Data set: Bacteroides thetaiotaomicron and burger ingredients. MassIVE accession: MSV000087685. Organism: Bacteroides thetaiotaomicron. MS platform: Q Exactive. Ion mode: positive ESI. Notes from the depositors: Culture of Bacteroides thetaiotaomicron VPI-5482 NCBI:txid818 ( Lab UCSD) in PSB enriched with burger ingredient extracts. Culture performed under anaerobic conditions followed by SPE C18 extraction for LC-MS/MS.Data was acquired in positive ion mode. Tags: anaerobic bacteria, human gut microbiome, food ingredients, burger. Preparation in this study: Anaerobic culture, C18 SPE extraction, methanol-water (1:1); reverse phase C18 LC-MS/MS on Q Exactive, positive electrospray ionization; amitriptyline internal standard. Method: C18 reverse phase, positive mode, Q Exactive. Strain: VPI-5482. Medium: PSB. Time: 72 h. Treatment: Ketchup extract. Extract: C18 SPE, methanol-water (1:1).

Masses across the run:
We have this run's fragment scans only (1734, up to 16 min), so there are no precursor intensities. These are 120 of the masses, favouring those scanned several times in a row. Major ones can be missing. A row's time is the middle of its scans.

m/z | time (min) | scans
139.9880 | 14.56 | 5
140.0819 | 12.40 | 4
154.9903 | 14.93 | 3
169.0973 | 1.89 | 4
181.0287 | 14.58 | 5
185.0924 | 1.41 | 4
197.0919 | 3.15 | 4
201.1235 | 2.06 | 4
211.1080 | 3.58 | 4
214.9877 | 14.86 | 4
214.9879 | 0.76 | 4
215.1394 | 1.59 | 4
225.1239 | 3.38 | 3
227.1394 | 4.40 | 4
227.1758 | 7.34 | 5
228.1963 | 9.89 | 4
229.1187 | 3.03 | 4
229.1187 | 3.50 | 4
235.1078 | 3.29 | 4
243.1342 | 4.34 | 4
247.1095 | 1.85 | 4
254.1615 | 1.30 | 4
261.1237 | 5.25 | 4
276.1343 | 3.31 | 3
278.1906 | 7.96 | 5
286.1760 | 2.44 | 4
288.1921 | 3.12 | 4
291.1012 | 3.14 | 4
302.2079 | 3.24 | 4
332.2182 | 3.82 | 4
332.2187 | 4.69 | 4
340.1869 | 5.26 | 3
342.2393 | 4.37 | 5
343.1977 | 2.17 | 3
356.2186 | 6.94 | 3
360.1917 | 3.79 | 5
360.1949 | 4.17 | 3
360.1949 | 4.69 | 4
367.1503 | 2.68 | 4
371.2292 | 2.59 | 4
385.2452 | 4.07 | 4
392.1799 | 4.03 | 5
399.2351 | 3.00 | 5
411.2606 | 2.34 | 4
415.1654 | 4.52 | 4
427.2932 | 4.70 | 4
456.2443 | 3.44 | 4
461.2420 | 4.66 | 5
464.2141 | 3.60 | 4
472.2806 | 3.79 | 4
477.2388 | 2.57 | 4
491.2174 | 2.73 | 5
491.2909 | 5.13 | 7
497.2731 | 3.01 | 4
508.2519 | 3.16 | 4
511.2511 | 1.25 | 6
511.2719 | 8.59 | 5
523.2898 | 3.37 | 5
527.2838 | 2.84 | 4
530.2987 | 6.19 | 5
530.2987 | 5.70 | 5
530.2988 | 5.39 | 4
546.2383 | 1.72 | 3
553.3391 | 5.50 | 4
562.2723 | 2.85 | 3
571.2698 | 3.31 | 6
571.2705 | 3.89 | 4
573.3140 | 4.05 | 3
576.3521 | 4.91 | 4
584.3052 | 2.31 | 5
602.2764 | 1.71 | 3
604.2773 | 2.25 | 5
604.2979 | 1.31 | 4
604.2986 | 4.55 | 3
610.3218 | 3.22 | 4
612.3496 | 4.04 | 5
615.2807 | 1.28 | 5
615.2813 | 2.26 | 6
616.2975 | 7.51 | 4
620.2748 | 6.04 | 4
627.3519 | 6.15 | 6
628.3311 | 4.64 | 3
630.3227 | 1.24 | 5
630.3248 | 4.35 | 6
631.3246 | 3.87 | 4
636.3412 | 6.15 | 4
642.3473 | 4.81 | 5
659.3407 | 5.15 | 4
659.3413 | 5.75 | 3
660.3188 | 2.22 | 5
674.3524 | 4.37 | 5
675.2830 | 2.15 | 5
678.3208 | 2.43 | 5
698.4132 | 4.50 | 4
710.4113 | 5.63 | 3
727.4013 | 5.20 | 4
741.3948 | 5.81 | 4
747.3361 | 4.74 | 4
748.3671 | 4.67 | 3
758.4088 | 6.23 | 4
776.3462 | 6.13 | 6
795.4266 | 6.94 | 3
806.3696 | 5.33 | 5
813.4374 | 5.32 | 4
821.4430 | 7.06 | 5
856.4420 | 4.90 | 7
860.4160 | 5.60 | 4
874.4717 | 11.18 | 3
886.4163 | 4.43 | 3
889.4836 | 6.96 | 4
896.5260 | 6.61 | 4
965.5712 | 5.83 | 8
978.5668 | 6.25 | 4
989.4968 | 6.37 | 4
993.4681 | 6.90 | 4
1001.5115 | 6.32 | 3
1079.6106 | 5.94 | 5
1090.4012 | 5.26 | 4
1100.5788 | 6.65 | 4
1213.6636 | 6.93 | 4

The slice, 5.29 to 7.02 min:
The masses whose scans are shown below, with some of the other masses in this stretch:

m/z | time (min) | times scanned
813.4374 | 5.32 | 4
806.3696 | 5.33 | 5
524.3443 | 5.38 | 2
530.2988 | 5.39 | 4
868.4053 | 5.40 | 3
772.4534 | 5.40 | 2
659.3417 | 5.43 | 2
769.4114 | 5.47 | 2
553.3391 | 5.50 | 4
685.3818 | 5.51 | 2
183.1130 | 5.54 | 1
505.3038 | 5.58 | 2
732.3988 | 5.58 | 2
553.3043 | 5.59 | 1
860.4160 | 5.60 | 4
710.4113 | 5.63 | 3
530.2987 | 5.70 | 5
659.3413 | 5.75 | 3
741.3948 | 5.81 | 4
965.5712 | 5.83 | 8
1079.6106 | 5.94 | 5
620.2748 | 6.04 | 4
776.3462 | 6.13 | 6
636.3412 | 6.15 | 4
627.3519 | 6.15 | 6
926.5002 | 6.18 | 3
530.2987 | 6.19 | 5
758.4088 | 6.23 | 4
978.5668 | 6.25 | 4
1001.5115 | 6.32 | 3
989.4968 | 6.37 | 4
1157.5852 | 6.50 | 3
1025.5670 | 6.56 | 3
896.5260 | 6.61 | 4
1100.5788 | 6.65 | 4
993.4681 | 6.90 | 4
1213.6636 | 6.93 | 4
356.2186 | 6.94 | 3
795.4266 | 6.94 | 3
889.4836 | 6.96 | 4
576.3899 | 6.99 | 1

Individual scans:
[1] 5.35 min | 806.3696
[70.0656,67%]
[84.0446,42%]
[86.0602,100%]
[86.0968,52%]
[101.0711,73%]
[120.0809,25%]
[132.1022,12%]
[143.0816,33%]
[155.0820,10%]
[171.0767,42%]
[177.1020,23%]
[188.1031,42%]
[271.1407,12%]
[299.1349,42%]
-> Low-mass fragments fit 171.0767 C7H11N2O3+, 155.0820 C7H11N2O2+, 143.0816 C6H11N2O2+, 132.1022 C6H14NO2+, 120.0809 C8H10N+, 101.0711 C4H9N2O+, 86.0968 C5H12N+, 86.0602 C4H8NO+, 84.0446 C4H6NO+, 70.0656 C4H8N+. Possible markers: 120.0809 (phenylalanine immonium), 86.0968 (leucine or isoleucine immonium), 84.0446 (glutamate or glutamine fragment).

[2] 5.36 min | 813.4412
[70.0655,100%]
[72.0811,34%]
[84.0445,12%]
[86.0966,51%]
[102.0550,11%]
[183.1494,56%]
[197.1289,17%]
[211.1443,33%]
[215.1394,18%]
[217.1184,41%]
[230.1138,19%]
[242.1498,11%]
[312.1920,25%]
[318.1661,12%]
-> Low-mass fragments fit 102.0550 C4H8NO2+, 86.0966 C5H12N+, 84.0445 C4H6NO+, 72.0811 C4H10N+, 70.0655 C4H8N+. Possible markers: 86.0966 (leucine or isoleucine immonium), 70.0655 (proline immonium).

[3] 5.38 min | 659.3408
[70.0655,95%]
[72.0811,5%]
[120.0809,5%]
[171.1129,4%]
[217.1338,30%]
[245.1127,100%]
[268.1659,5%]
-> Likely CC(NC(=O)C(N)C(C)C)C(=O)N1CCCC1C(=O)NC(Cc1ccccc1)C(=O)N1CCCC1C(=O)NC(CCC(=O)O)C(=O)O or a close isomer (C32H46N6O9, [M+H]+). Estimated probability 0.74.
Peak formulas, by exact mass:
- 268.1659 C13H22N3O3+
- 245.1127 C10H17N2O5+
- 217.1338 C13H17N2O+
- 171.1129 C8H15N2O2+
- 120.0809 C8H10N+
- 72.0811 C4H10N+
- 70.0655 C4H8N+

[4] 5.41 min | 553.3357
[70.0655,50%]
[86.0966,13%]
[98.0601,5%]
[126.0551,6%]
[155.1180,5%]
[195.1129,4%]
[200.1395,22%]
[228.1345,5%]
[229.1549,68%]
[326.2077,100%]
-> [M+H]+ of C26H44N6O7; a weak lead is CCC(C)C(NC(=O)C(N)CC(N)=O)C(=O)N1CCCC1C(=O)N1CCCC1C(=O)NC(CC(C)C)C(=O)O or something close to it. Estimated probability 0.52. Likely class: Polypeptides. This scan alone may not settle the call.
Peak formulas, by exact mass:
- 326.2077 C16H28N3O4+
- 229.1549 C11H21N2O3+
- 228.1345 C10H18N3O3+
- 200.1395 C9H18N3O2+
- 195.1129 C10H15N2O2+
- 155.1180 C8H15N2O+
- 126.0551 C6H8NO2+
- 98.0601 C5H8NO+
- 86.0966 C5H12N+
- 70.0655 C4H8N+

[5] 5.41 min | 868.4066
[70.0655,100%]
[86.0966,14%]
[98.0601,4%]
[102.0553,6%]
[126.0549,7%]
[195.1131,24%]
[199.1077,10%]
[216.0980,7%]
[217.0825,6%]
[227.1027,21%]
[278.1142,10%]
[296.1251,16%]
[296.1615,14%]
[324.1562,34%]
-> Ion C37H58N9O15+, likely [M+H]+ of C37H57N9O15; structure open. Estimated probability 0.87. Likely class: Polypeptides.
Peak formulas, by exact mass:
- 227.1027 C10H15N2O4+
- 216.0980 C8H14N3O4+
- 199.1077 C9H15N2O3+
- 195.1131 C10H15N2O2+
- 126.0549 C6H8NO2+
- 102.0553 C4H8NO2+
- 98.0601 C5H8NO+
- 86.0966 C5H12N+
- 70.0655 C4H8N+

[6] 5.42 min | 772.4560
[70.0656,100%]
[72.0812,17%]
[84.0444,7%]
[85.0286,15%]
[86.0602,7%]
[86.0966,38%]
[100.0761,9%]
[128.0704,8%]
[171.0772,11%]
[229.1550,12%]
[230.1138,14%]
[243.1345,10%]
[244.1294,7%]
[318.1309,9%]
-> Low-mass fragments fit 100.0761 C5H10NO+, 86.0966 C5H12N+, 86.0602 C4H8NO+, 85.0286 C4H5O2+, 84.0444 C4H6NO+, 72.0812 C4H10N+, 70.0656 C4H8N+. Possible markers: 86.0966 (leucine or isoleucine immonium), 70.0656 (proline immonium).

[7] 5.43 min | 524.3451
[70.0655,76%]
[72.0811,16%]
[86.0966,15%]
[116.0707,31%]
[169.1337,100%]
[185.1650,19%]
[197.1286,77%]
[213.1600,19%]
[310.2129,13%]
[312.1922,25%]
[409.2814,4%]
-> [M+H]+ of C26H45N5O6; a weak lead is CC(C)CC(NC(=O)C(N)C(C)C)C(=O)N1CCCC1C(=O)NC(C(=O)N1CCCC1C(=O)O)C(C)C or something close to it. Estimated probability 0.61. Likely class: Polypeptides.
Peak formulas, by exact mass:
- 409.2814 C21H37N4O4+
- 312.1922 C15H26N3O4+
- 310.2129 C16H28N3O3+
- 213.1600 C11H21N2O2+
- 197.1286 C10H17N2O2+
- 185.1650 C10H21N2O+
- 169.1337 C9H17N2O+
- 116.0707 C5H10NO2+
- 86.0966 C5H12N+
- 72.0811 C4H10N+
- 70.0655 C4H8N+

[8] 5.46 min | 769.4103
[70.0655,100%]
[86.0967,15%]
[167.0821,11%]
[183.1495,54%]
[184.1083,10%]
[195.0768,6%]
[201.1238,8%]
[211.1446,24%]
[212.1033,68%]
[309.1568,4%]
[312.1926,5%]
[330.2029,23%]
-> Ion C34H57N8O12+, likely [M+H]+ of C34H56N8O12; structure open. Estimated probability 0.80.
Peak formulas, by exact mass:
- 212.1033 C9H14N3O3+
- 211.1446 C11H19N2O2+
- 201.1238 C9H17N2O3+
- 195.0768 C9H11N2O3+
- 184.1083 C8H14N3O2+
- 183.1495 C10H19N2O+
- 167.0821 C8H11N2O2+
- 86.0967 C5H12N+
- 70.0655 C4H8N+

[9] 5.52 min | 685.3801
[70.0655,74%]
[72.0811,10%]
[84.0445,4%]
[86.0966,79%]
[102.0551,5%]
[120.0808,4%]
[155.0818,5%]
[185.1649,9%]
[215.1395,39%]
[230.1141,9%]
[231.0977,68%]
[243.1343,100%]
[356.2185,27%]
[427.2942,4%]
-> Ion C31H53N6O11+, likely [M+H]+ of C31H52N6O11; structure open. This scan alone may not settle the call. Estimated probability 0.72.
Peak formulas, by exact mass:
- 356.2185 C17H30N3O5+
- 243.1343 C11H19N2O4+
- 231.0977 C9H15N2O5+
- 230.1141 C9H16N3O4+
- 215.1395 C10H19N2O3+
- 185.1649 C10H21N2O+
- 155.0818 C7H11N2O2+
- 120.0808 C8H10N+
- 102.0551 C4H8NO2+
- 86.0966 C5H12N+
- 84.0445 C4H6NO+
- 72.0811 C4H10N+
- 70.0655 C4H8N+

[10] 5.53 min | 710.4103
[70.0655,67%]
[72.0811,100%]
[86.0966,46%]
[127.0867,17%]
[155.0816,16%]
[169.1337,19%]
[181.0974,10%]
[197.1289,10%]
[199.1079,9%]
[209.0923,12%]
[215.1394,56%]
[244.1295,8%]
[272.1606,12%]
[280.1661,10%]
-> Likely CC(C)CC(NC(=O)C(NC(=O)C1CCCN1C(=O)C(N)CCC(=O)O)C(C)C)C(=O)NCC(=O)N1CCCC1C(=O)NC(C(=O)O)C(C)C or a close isomer (C33H55N7O10, [M+H]+). Estimated probability 0.74.
Peak formulas, by exact mass:
- 280.1661 C14H22N3O3+
- 272.1606 C12H22N3O4+
- 244.1295 C10H18N3O4+
- 215.1394 C10H19N2O3+
- 209.0923 C10H13N2O3+
- 199.1079 C9H15N2O3+
- 197.1289 C10H17N2O2+
- 181.0974 C9H13N2O2+
- 169.1337 C9H17N2O+
- 155.0816 C7H11N2O2+
- 127.0867 C6H11N2O+
- 86.0966 C5H12N+
- 72.0811 C4H10N+
- 70.0655 C4H8N+

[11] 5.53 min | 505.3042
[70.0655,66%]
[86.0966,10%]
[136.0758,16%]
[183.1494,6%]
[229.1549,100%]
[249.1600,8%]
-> [M+H]+ of C26H40N4O6; a weak lead is CCC(C)C(NC(=O)C1CCCN1C(=O)C(NC(=O)C(N)Cc1ccc(O)cc1)C(C)CC)C(=O)O or something close to it. Estimated probability 0.53.
Peak formulas, by exact mass:
- 249.1600 C14H21N2O2+
- 229.1549 C11H21N2O3+
- 183.1494 C10H19N2O+
- 136.0758 C8H10NO+
- 86.0966 C5H12N+
- 70.0655 C4H8N+

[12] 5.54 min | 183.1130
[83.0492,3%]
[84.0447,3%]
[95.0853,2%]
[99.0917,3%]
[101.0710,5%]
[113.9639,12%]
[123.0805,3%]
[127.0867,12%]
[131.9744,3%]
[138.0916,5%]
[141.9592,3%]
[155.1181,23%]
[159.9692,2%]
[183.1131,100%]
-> Best ion formula, uncertain: C9H15N2O2+. Another ion of the same compound would help confirm this. Estimated probability 0.84.
Peak formulas, by exact mass:
- 183.1131 precursor
- 155.1181 C8H15N2O+ (loss of CO)
- 138.0916 C8H12NO+ (loss of CH3NO)
- 127.0867 C6H11N2O+ (loss of C3H4O)
- 123.0805 C8H11O+ (loss of CH4N2O)
- 101.0710 C4H9N2O+ (loss of C5H6O)
- 99.0917 C5H11N2+ (loss of C4H4O2)
- 95.0853 C7H11+ (loss of C2H4N2O2)
- 84.0447 C4H6NO+ (loss of C5H9NO)
- 83.0492 C5H7O+

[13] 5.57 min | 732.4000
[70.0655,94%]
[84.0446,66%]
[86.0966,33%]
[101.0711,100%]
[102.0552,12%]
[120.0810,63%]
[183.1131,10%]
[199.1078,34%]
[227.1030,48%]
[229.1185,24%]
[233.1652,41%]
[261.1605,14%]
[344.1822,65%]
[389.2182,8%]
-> Low-mass fragments fit 120.0810 C8H10N+, 102.0552 C4H8NO2+, 101.0711 C4H9N2O+, 86.0966 C5H12N+, 84.0446 C4H6NO+, 70.0655 C4H8N+. Possible markers: 120.0810 (phenylalanine immonium), 86.0966 (leucine or isoleucine immonium), 84.0446 (glutamate or glutamine fragment).

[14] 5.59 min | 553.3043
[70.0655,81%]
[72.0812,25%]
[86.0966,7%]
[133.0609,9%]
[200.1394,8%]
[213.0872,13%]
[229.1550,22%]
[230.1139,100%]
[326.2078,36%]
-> Low-mass fragments fit 86.0966 C5H12N+, 72.0812 C4H10N+, 70.0655 C4H8N+. Possible markers: 70.0655 (proline immonium).

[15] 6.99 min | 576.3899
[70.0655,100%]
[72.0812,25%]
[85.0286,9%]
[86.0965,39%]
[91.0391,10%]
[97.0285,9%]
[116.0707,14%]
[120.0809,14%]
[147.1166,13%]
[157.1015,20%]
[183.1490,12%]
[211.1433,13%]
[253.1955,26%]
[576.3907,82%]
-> Best ion formula, uncertain: C33H54NO7+. Estimated probability 0.61.
Possible structures for C33H53NO7 [M+H]+ (probability):
- 43% 3beta-{O-glucopyranosyloxy}-22alphaN-spirosol-5-ene, CC1CCC2(NC1)OC1CC3C4CC=C5CC(OC6OC(CO)C(O)C(O)C6O)CCC5(C)C4CCC3(C)C1C2C
- 57% none of these
Peak formulas, by exact mass:
- 576.3907 precursor
- 253.1955 C19H25+
- 157.1015 C12H13+
- 147.1166 C11H15+
- 120.0809 C8H10N+
- 116.0707 C5H10NO2+
- 97.0285 C5H5O2+
- 91.0391 C3H7O3+
- 86.0965 C5H12N+
- 85.0286 C4H5O2+
- 72.0812 C4H10N+
- 70.0655 C4H8N+

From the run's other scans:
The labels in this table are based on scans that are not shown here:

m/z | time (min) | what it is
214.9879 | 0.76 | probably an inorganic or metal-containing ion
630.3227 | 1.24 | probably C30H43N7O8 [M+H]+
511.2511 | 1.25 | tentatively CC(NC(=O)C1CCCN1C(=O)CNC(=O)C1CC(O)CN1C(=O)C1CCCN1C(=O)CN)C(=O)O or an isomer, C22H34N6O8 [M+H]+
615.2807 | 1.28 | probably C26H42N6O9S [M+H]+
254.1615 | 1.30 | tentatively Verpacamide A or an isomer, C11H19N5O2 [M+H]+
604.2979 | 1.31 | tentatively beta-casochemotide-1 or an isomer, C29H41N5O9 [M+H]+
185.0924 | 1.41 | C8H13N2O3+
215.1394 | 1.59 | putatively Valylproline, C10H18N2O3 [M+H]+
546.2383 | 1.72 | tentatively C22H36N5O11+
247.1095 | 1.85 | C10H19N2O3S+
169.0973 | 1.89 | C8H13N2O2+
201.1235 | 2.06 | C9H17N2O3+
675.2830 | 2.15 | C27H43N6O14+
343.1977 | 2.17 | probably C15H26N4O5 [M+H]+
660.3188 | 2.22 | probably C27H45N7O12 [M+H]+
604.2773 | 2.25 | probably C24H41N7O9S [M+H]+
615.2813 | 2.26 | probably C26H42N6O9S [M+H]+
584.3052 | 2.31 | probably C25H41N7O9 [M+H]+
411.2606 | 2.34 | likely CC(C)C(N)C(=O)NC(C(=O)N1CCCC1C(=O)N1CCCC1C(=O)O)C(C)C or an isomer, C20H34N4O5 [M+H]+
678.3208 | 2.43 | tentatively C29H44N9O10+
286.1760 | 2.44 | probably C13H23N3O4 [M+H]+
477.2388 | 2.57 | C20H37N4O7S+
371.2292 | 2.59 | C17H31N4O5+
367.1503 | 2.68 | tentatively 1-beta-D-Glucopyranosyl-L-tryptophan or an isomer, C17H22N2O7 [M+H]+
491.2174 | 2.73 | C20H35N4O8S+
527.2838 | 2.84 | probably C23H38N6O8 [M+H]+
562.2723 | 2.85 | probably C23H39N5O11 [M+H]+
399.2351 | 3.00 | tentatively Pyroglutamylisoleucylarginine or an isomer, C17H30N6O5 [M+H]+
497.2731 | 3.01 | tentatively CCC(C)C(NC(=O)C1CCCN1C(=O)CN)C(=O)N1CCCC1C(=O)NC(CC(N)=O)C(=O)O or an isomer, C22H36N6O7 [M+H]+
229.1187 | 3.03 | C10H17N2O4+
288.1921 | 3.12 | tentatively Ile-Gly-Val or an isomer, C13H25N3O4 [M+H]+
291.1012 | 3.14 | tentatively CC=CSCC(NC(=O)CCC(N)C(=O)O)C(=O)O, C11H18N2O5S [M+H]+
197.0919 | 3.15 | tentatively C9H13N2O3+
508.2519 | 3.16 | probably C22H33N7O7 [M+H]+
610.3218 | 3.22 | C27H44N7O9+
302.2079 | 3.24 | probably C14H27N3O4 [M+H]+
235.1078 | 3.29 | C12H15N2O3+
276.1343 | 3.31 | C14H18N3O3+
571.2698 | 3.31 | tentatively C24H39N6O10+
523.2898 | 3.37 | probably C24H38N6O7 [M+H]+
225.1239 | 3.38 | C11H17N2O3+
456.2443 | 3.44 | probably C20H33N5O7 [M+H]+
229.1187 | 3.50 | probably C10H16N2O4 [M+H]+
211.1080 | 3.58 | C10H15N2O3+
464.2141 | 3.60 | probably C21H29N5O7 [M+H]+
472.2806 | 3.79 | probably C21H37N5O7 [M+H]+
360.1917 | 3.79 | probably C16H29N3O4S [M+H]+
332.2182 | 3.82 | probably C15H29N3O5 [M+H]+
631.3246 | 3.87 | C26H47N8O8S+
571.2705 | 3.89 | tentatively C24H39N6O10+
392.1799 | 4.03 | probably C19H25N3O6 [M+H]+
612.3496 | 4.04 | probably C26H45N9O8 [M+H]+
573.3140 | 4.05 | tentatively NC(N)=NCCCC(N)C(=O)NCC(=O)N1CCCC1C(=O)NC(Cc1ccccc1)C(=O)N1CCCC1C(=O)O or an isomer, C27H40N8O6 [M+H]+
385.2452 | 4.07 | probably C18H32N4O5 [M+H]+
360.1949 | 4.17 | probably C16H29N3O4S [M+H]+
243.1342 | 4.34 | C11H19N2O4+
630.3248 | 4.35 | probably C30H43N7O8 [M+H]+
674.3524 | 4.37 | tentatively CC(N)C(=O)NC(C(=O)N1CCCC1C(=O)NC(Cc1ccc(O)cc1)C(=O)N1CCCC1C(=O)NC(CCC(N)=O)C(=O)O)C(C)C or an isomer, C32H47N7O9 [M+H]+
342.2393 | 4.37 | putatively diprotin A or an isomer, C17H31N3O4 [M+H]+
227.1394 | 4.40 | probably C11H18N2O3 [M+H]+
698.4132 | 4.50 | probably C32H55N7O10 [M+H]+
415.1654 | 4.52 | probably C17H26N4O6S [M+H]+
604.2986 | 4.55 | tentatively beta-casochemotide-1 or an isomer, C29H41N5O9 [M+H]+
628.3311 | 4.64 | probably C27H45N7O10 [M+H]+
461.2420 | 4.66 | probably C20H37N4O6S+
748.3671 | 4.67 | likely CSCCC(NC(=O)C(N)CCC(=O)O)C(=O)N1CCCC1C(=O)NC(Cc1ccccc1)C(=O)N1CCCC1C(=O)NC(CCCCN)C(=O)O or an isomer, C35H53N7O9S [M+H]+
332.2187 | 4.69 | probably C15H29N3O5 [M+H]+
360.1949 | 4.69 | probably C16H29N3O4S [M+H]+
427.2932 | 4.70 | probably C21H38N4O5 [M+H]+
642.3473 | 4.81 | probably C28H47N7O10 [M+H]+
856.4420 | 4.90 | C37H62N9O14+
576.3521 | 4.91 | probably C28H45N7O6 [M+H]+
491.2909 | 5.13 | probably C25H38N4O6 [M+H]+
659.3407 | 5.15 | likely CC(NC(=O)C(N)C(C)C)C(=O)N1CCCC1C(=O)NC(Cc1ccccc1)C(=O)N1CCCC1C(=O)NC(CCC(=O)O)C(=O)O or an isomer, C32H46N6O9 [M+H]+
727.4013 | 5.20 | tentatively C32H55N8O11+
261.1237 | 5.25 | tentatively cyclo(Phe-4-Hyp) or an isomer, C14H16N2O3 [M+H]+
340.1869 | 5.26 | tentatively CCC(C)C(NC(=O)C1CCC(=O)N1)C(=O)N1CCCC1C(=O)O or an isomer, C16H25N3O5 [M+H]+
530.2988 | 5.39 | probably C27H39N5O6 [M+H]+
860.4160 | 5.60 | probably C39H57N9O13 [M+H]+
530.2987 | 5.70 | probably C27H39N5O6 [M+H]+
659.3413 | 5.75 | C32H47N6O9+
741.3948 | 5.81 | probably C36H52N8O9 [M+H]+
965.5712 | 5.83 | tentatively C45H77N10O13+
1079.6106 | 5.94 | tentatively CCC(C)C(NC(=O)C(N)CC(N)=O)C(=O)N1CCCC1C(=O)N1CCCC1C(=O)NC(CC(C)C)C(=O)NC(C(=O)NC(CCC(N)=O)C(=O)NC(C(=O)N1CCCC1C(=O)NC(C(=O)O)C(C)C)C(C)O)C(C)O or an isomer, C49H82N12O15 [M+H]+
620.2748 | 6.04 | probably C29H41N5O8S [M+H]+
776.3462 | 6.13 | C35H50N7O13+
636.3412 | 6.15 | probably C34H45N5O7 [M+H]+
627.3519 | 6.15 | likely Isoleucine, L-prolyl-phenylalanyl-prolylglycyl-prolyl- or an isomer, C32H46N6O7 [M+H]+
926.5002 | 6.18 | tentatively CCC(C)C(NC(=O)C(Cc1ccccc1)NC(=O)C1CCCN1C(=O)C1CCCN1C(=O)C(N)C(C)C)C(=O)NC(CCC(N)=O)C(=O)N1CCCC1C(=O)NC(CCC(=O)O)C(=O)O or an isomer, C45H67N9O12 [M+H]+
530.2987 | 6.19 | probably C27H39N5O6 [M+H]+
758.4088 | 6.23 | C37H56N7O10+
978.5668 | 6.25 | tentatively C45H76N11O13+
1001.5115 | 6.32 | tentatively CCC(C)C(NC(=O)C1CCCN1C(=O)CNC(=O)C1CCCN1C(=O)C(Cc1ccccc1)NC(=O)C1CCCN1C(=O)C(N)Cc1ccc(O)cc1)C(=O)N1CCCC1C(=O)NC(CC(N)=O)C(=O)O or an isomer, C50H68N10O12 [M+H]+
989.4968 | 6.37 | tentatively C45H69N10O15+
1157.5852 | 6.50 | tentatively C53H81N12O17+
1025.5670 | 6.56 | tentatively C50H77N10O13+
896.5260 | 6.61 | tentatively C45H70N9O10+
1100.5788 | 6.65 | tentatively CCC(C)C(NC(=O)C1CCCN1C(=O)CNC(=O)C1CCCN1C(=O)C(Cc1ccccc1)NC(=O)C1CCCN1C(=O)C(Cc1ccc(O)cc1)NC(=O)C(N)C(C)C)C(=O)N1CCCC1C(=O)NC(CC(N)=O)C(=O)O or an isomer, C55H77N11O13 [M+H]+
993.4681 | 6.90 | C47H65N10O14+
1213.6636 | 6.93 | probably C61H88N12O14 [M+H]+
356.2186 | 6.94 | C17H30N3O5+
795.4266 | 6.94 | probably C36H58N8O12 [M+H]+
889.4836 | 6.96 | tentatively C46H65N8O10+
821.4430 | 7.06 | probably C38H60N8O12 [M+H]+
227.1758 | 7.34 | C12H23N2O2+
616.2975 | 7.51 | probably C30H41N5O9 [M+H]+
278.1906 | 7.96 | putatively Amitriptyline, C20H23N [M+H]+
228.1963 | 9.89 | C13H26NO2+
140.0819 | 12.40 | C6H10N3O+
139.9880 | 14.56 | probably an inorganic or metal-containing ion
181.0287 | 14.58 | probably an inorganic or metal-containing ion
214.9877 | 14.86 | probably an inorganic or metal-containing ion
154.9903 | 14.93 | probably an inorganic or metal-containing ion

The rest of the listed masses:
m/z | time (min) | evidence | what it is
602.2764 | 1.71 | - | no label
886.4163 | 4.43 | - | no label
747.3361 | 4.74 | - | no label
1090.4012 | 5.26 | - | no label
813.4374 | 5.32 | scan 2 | no label
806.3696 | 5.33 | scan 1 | no label
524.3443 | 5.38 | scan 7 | tentatively CC(C)CC(NC(=O)C(N)C(C)C)C(=O)N1CCCC1C(=O)NC(C(=O)N1CCCC1C(=O)O)C(C)C or an isomer, C26H45N5O6 [M+H]+
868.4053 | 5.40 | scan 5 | probably C37H57N9O15 [M+H]+
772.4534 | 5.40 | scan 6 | no label
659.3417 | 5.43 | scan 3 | likely CC(NC(=O)C(N)C(C)C)C(=O)N1CCCC1C(=O)NC(Cc1ccccc1)C(=O)N1CCCC1C(=O)NC(CCC(=O)O)C(=O)O or an isomer, C32H46N6O9 [M+H]+
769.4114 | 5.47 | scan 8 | probably C34H56N8O12 [M+H]+
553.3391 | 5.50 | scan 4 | tentatively CCC(C)C(NC(=O)C(N)CC(N)=O)C(=O)N1CCCC1C(=O)N1CCCC1C(=O)NC(CC(C)C)C(=O)O or an isomer, C26H44N6O7 [M+H]+
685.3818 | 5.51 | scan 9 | probably C31H52N6O11 [M+H]+
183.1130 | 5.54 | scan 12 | tentatively C9H15N2O2+
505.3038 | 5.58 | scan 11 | tentatively CCC(C)C(NC(=O)C1CCCN1C(=O)C(NC(=O)C(N)Cc1ccc(O)cc1)C(C)CC)C(=O)O or an isomer, C26H40N4O6 [M+H]+
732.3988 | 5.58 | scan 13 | no label
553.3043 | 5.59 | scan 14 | no label
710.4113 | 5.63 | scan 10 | likely CC(C)CC(NC(=O)C(NC(=O)C1CCCN1C(=O)C(N)CCC(=O)O)C(C)C)C(=O)NCC(=O)N1CCCC1C(=O)NC(C(=O)O)C(C)C or an isomer, C33H55N7O10 [M+H]+
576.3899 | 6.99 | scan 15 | tentatively C33H54NO7+
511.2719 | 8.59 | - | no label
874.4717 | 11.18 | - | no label